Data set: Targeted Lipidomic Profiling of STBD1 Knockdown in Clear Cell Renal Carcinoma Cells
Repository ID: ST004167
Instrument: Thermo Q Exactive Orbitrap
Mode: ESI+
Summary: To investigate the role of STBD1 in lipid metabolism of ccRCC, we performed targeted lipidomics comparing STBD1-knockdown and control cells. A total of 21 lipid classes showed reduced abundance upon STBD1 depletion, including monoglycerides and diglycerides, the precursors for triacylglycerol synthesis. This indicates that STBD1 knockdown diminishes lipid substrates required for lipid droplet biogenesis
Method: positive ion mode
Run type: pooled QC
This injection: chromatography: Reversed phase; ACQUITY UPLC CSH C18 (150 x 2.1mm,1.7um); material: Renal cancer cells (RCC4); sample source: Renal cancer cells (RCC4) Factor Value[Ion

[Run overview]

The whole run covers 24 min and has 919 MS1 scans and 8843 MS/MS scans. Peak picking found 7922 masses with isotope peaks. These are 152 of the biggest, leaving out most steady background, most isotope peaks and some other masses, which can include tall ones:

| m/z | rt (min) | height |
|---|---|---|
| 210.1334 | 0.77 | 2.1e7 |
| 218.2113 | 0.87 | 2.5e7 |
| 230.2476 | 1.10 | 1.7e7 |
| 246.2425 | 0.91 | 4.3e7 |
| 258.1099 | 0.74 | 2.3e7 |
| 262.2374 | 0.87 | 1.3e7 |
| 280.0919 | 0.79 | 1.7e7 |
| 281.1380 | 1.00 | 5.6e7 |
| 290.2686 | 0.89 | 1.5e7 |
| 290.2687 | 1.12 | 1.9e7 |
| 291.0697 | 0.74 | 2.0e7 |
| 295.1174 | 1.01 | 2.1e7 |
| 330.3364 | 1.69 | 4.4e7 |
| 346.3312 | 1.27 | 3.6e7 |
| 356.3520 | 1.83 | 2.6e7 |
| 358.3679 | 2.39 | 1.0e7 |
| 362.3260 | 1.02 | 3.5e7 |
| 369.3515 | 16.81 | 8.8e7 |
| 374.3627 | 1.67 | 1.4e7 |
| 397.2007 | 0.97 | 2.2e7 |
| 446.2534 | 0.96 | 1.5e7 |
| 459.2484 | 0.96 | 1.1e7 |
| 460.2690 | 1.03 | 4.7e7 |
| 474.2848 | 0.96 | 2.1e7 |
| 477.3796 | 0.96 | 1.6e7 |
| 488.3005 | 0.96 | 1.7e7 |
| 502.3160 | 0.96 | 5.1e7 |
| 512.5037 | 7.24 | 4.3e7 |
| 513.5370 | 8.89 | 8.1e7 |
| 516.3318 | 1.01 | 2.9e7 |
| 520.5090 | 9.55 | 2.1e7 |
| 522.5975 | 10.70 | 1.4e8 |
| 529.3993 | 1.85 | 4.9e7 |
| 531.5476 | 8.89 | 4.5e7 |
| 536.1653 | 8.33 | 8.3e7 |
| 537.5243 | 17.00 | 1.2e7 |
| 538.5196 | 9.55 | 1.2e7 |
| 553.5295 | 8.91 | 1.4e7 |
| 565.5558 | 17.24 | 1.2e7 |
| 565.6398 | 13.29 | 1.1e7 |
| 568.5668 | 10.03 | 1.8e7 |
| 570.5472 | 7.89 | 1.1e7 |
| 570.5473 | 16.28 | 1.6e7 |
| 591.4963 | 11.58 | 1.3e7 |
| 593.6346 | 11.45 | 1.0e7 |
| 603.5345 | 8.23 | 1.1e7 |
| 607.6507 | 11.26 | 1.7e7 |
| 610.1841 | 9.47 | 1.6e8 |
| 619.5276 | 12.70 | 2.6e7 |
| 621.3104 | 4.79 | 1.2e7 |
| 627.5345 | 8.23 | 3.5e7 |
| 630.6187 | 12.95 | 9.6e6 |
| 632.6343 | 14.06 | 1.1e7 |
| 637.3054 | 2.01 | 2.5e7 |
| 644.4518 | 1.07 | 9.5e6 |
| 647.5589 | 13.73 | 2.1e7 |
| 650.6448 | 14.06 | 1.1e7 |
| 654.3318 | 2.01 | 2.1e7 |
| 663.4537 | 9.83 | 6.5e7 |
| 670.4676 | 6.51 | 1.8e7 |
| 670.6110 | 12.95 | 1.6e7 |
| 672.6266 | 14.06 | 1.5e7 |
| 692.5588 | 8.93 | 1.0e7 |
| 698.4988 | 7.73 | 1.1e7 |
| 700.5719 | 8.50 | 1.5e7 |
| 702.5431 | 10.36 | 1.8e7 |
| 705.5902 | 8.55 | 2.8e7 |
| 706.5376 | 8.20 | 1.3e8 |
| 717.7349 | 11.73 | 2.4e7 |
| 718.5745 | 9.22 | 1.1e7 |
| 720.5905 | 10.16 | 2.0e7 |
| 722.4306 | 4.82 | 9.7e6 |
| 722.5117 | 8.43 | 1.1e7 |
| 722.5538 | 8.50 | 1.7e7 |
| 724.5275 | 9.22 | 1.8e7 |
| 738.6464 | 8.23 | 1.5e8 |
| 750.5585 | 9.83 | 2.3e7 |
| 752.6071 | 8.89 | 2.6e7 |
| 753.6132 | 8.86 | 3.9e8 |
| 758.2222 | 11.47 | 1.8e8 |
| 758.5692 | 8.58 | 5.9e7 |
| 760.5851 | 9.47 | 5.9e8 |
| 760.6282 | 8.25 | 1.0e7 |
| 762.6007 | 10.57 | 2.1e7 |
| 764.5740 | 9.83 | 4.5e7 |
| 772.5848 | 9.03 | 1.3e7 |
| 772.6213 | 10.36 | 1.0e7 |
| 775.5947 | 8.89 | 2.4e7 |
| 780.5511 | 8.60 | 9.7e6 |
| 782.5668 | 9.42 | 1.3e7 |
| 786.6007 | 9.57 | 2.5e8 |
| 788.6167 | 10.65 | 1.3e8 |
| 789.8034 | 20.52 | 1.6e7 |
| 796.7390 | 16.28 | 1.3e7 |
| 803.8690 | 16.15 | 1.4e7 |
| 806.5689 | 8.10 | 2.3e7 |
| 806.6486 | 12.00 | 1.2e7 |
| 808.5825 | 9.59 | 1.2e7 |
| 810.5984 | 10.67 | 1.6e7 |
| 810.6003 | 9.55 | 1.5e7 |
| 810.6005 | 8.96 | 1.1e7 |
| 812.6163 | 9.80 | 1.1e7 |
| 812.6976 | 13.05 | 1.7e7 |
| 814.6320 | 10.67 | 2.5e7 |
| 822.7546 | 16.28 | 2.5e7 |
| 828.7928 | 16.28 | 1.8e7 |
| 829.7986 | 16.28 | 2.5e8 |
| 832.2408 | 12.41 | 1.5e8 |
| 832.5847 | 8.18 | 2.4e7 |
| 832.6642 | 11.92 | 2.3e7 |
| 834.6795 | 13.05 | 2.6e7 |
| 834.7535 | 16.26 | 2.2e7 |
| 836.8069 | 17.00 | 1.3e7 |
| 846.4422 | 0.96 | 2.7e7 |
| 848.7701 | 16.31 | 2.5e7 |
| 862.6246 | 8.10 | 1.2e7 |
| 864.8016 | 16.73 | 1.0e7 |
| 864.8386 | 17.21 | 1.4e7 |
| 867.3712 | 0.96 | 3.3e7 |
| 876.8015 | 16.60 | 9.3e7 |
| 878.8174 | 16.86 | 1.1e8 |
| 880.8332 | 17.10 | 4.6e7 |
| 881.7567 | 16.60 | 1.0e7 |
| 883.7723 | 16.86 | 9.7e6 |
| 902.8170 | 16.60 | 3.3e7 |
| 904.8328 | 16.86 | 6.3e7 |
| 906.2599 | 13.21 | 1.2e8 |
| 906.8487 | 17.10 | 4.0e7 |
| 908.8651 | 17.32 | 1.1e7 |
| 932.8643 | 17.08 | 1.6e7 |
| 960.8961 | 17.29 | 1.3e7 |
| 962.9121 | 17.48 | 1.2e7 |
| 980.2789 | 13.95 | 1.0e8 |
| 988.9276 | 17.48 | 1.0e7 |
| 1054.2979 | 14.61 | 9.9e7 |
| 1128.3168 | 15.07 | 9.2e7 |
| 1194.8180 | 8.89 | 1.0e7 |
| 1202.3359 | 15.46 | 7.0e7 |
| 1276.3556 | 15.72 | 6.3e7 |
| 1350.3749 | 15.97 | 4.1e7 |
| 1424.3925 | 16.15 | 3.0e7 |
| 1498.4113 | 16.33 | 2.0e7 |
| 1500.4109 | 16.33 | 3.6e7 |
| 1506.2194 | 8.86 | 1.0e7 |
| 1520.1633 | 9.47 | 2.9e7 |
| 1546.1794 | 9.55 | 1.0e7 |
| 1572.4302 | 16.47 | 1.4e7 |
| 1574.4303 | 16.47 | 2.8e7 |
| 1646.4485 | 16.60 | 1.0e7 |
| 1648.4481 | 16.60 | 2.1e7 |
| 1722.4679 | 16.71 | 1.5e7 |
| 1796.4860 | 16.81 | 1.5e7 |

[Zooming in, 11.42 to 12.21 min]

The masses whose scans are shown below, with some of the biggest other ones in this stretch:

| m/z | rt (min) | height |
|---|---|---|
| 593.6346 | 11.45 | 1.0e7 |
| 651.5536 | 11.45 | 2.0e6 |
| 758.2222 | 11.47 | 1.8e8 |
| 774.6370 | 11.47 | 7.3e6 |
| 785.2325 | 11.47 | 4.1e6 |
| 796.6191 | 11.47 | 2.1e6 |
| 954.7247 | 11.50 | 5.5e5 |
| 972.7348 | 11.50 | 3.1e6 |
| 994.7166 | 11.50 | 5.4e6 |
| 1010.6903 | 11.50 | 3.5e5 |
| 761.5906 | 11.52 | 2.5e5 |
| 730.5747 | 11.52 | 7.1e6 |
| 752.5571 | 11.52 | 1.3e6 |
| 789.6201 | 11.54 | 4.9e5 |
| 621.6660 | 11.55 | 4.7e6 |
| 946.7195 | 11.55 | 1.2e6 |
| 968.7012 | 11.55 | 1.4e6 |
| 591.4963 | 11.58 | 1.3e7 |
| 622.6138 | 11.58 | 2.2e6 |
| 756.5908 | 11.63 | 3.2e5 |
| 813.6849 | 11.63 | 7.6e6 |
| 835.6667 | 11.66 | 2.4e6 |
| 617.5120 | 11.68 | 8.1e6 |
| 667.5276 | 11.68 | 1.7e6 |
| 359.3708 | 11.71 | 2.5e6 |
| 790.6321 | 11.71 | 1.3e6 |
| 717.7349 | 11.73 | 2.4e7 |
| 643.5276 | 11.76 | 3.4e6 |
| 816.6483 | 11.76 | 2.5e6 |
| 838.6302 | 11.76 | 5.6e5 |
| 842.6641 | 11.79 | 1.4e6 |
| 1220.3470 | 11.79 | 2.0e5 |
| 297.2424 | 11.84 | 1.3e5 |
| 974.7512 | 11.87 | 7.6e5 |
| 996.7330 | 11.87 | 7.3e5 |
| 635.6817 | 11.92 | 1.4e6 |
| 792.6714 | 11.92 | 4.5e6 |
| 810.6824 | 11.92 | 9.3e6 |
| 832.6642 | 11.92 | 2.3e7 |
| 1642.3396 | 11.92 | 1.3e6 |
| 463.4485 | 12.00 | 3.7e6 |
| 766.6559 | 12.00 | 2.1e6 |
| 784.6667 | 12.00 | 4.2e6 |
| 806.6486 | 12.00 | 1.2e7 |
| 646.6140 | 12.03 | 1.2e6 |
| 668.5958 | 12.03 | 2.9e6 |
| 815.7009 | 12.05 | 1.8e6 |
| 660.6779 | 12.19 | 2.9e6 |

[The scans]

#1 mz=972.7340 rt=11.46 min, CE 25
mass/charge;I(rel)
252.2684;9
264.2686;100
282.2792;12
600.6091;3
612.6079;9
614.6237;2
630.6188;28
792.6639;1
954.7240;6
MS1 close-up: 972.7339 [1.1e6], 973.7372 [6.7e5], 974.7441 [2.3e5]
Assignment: Composition C54H102NO13+; not identified further.

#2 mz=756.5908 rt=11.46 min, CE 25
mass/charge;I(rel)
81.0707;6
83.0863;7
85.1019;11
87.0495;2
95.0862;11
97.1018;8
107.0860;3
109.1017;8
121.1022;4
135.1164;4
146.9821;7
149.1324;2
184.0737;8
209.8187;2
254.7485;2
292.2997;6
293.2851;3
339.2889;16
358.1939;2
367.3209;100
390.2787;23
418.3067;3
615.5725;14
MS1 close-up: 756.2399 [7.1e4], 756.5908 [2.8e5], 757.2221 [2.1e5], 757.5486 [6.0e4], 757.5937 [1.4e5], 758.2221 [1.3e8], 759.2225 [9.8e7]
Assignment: Composition C43H83NO7P+; not identified further.

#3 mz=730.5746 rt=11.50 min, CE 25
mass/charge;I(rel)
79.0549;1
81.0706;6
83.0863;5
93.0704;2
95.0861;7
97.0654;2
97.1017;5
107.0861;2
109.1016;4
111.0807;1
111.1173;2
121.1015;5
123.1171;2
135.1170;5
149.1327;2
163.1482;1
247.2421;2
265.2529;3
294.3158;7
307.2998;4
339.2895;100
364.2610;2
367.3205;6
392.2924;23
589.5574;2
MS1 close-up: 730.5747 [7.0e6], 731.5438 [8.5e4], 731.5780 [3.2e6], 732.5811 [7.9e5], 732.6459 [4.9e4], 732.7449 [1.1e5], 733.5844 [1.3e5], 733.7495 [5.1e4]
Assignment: Composition C41H81NO7P+; not identified further.

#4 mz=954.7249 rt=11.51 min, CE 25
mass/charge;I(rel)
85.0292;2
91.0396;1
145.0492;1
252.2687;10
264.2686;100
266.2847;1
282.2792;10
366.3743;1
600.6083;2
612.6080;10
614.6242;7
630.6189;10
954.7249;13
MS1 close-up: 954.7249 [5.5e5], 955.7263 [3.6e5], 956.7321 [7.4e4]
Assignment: Elutes with scan 1, and the two masses fit one molecule, C54H101NO13, as [M+H]+ there and [M+H-H2O]+ here. So this ion is probably C54H100NO12+.

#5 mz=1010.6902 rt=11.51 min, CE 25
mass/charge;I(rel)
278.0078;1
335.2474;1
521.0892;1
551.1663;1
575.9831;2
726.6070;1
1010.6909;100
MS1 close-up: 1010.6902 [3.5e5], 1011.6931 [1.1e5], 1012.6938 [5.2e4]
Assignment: Comes out with scan 1, and the two masses fit one molecule, C54H101NO13, as [M+H]+ there and [M+K]+ here. That would make the ion C54H101KNO13+.

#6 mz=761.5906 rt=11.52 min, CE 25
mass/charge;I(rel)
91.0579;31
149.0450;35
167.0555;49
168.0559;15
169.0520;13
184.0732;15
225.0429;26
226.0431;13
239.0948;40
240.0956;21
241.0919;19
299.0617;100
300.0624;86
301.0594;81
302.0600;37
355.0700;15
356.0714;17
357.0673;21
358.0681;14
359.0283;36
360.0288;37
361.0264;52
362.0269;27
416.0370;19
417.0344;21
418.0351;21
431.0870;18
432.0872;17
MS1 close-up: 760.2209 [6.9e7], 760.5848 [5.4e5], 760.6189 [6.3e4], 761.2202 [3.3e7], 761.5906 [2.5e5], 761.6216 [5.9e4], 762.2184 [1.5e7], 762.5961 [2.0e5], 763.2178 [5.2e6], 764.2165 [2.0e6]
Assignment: Ion formula probably C42H83NO8P+. The selected precursor is its M+1 isotope peak. The spectrum may be mixed.

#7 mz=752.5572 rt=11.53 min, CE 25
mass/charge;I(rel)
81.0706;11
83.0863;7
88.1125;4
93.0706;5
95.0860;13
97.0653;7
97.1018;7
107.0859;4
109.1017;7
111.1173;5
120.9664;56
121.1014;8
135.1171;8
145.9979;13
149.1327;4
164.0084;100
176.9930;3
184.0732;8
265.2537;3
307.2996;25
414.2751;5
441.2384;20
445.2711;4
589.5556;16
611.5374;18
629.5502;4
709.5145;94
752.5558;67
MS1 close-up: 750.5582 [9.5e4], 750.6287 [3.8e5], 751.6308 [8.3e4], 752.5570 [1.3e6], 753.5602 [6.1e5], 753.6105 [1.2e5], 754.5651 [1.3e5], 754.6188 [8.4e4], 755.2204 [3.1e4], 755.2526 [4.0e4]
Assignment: Composition C41H80NNaO7P+; not identified further. This ion alone may not settle the call.

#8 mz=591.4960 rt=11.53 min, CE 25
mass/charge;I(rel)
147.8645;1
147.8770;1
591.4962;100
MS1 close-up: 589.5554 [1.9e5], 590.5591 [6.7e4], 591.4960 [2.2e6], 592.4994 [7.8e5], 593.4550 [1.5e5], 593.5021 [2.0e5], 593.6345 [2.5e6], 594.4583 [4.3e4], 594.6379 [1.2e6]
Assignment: Composition C35H68NaO5+; not identified further. A better scan would help confirm this.

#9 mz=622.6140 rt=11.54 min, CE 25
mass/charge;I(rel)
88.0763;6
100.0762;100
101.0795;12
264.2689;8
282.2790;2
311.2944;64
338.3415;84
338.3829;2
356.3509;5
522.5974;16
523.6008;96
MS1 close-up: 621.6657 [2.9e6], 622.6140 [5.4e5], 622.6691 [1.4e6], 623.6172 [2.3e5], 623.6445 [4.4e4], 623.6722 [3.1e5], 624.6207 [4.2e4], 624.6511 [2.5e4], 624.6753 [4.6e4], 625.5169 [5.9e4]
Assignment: Composition C40H80NO3+; not identified further. The spectrum may be mixed.

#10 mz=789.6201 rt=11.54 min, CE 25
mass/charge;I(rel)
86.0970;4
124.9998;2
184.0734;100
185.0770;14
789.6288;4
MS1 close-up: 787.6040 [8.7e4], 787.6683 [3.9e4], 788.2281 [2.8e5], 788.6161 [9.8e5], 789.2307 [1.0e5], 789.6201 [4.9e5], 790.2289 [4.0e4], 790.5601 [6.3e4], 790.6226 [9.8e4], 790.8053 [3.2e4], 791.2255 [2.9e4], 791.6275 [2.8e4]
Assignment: [M+H]+ of PC 36:1, C44H86NO8P. The selected precursor is its M+1 isotope peak.

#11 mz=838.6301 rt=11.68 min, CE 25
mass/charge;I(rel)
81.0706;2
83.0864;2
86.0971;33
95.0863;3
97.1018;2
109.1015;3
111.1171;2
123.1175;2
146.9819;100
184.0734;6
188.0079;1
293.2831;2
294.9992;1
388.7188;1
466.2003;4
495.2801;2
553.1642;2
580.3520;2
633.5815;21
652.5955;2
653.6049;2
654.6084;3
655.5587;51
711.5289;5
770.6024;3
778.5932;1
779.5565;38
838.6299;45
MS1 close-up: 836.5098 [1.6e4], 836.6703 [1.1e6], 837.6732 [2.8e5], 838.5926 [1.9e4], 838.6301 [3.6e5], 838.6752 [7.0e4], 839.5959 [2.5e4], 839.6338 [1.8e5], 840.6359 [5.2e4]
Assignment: [M+Na]+ of PC 38:1, C46H90NO8P. This ion alone may not settle the call.
Annotated peaks: 86.0971 = C5H12N+; 146.9819 = C2H5NaO4P+; 633.5815 = C39H78NaO4+; 838.6299 = precursor

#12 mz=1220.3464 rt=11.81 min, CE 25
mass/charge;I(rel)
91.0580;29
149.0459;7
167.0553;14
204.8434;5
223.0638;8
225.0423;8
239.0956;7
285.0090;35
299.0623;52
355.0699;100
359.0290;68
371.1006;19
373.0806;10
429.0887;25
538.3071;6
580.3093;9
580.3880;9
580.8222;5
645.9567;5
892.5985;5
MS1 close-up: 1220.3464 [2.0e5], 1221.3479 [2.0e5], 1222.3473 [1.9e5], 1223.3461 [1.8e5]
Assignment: Likely siloxane background ion.

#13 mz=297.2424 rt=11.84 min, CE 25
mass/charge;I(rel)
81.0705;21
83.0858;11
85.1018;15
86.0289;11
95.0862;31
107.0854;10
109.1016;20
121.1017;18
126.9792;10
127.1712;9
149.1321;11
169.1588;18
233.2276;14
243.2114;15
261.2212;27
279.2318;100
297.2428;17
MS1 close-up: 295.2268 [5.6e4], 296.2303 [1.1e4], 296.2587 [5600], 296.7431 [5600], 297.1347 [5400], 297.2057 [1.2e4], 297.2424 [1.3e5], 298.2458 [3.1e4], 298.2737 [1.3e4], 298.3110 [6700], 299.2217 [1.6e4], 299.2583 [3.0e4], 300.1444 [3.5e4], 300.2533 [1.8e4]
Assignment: Composition C18H33O3+; not identified further.
Annotated peaks: 81.0705 = C6H9+; 83.0858 = C6H11+; 85.1018 = C6H13+; 95.0862 = C7H11+; 107.0854 = C8H11+ (C10H22O3 lost); 109.1016 = C8H13+ (C10H20O3 lost); 121.1017 = C9H13+ (C9H20O3 lost); 169.1588 = C11H21O+ (C7H12O2 lost); 233.2276 = C17H29+ (CH2O2 + H2O lost); 243.2114 = C18H27+ (3 H2O lost); 297.2428 = precursor

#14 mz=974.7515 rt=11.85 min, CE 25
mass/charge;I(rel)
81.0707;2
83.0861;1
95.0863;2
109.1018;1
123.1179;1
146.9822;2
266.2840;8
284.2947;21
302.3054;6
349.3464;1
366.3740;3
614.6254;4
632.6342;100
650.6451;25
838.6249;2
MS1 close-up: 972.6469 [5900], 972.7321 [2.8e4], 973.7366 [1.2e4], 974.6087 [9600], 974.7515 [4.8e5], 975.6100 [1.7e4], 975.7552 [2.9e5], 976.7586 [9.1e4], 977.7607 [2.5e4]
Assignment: Composition C54H104NO13+; not identified further.

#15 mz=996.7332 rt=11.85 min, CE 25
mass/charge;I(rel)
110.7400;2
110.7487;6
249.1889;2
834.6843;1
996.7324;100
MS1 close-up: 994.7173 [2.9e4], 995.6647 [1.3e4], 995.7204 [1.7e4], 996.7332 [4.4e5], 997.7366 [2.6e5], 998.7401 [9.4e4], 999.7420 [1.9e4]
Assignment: Composition C54H103NNaO13+; not identified further. This ion alone may not settle the call.

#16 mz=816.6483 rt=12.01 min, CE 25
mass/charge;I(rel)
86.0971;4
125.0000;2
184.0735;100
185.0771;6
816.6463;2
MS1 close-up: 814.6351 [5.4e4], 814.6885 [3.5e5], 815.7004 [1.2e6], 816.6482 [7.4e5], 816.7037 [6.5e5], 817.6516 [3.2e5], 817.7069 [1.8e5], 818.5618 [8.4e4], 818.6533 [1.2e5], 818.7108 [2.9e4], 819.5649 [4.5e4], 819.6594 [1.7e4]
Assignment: This mass peaks at the same time as that of scan 11, and together they fit one molecule, C46H90NO8P, as [M+Na]+ there and [M+H]+ here. That would make the ion C46H91NO8P+.
Annotated peaks: 86.0971 = C5H12N+; 184.0735 = C5H15NO4P+; 816.6463 = precursor

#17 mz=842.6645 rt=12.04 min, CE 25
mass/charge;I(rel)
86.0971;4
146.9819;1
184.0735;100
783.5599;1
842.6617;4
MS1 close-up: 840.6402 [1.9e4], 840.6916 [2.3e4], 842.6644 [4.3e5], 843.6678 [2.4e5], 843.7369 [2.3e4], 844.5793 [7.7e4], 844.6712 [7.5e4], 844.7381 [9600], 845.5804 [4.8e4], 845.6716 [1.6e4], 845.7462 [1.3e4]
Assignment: Likely formula C48H92NO8P ([M+H]+, ion C48H93NO8P+).
Annotated peaks: 184.0735 = C5H15NO4P+; 842.6617 = precursor

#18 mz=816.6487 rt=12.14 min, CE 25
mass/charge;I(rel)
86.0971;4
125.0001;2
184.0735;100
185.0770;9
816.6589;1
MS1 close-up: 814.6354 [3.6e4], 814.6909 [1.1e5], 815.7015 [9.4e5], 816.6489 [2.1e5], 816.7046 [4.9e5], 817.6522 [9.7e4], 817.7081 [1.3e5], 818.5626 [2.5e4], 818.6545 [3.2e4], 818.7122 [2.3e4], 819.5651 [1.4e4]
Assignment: This mass peaks at the same time as that of scan 11, and together they fit one molecule, C46H90NO8P, as [M+Na]+ there and [M+H]+ here. So this ion is probably C46H91NO8P+.
Annotated peaks: 86.0971 = C5H12N+; 184.0735 = C5H15NO4P+; 816.6589 = precursor

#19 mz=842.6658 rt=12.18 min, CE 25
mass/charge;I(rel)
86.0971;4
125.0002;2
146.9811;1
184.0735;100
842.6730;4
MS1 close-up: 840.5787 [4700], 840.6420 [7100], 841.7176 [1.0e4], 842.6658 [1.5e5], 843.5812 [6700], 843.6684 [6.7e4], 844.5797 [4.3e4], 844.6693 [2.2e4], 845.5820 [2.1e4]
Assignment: Likely formula C48H92NO8P ([M+H]+, ion C48H93NO8P+).
Annotated peaks: 86.0971 = C5H12N+; 184.0735 = C5H15NO4P+; 842.6730 = precursor

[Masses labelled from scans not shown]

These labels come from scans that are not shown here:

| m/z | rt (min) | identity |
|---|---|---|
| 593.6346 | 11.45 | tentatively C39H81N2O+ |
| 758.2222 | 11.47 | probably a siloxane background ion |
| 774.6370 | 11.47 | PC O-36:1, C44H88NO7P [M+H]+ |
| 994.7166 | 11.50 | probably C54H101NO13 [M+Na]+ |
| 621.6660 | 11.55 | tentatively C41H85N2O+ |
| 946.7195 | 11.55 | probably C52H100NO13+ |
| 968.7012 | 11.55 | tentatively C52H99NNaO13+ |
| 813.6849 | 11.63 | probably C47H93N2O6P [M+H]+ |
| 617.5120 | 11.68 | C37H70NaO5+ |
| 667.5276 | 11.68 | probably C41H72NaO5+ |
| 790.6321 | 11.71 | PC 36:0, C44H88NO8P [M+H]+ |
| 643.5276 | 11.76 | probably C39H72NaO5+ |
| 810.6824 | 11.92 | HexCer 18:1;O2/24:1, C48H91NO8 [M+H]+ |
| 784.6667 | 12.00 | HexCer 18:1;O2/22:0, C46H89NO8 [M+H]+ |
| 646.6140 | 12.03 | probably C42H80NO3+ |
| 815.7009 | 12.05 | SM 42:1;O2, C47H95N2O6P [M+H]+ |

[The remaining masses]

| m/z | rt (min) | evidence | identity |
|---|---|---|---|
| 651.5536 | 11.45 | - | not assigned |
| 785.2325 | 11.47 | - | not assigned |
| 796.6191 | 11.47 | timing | probably [M+Na]+ of the molecule that gives 774.6370 (PC O-36:1) |
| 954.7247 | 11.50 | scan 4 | probably C54H100NO12+ |
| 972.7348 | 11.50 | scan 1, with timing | probably [M+H]+ of the molecule that gives 994.7166 (C54H101NO13) |
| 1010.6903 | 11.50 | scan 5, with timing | probably [M+K]+ of the molecule that gives 994.7166 (C54H101NO13) |
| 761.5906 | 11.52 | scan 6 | perhaps an isotope peak of C42H83NO8P+ |
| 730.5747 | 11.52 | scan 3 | probably C41H81NO7P+ |
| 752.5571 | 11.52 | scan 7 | probably C41H80NNaO7P+ |
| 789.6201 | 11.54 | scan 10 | perhaps an isotope peak of C44H87NO8P+ |
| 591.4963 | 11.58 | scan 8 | probably C35H68NaO5+ |
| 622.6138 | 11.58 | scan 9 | probably C40H80NO3+ (the spectrum may be mixed) |
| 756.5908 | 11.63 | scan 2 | probably C43H83NO7P+ |
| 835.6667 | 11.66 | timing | probably [M+Na]+ of the molecule that gives 813.6849 (C47H93N2O6P) |
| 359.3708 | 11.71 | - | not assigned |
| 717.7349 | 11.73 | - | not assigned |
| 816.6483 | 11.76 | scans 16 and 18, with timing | probably [M+H]+ of the molecule that gives 838.6302 (likely PC 38:1) |
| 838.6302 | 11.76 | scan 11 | likely PC 38:1, C46H90NO8P [M+Na]+ |
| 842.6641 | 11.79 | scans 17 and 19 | probably C48H92NO8P [M+H]+ |
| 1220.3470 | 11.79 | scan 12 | probably a siloxane background ion |
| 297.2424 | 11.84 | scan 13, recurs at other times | C18H33O3+ (perhaps background, or a peak's tail) |
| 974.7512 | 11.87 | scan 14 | probably C54H104NO13+ |
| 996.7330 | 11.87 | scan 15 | probably C54H103NNaO13+ |
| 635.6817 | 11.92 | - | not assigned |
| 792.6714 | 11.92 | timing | probably [M+H-H2O]+ of the molecule that gives 810.6824 (HexCer 18:1;O2/24:1) |
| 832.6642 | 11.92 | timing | probably [M+Na]+ of the molecule that gives 810.6824 (HexCer 18:1;O2/24:1) |
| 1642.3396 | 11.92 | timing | probably [2M+Na]+ of the molecule that gives 810.6824 (HexCer 18:1;O2/24:1) |
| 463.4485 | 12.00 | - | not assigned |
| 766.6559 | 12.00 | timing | probably [M+H-H2O]+ of the molecule that gives 784.6667 (HexCer 18:1;O2/22:0) |
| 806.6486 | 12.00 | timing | probably [M+Na]+ of the molecule that gives 784.6667 (HexCer 18:1;O2/22:0) |
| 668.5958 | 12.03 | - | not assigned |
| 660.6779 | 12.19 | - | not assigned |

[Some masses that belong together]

- At 11.47 min, 2 masses probably come from one molecule, PC O-36:1 (C44H88NO7P): 774.6370 [M+H]+ and 796.6191 [M+Na]+.
- At 11.50 min, 3 masses probably come from one molecule, C54H101NO13: 994.7166 [M+Na]+, 972.7348 [M+H]+ and 1010.6903 [M+K]+.
- At 11.63 min, 2 masses probably come from one molecule, C47H93N2O6P: 813.6849 [M+H]+ and 835.6667 [M+Na]+.
- At 11.76 min, 2 masses probably come from one molecule, likely PC 38:1 (C46H90NO8P): 838.6302 [M+Na]+ and 816.6483 [M+H]+.
- At 11.92 min, 4 masses probably come from one molecule, HexCer 18:1;O2/24:1 (C48H91NO8): 810.6824 [M+H]+, 832.6642 [M+Na]+, 792.6714 [M+H-H2O]+ and 1642.3396 [2M+Na]+.
- At 12.00 min, 3 masses probably come from one molecule, HexCer 18:1;O2/22:0 (C46H89NO8): 784.6667 [M+H]+, 806.6486 [M+Na]+ and 766.6559 [M+H-H2O]+.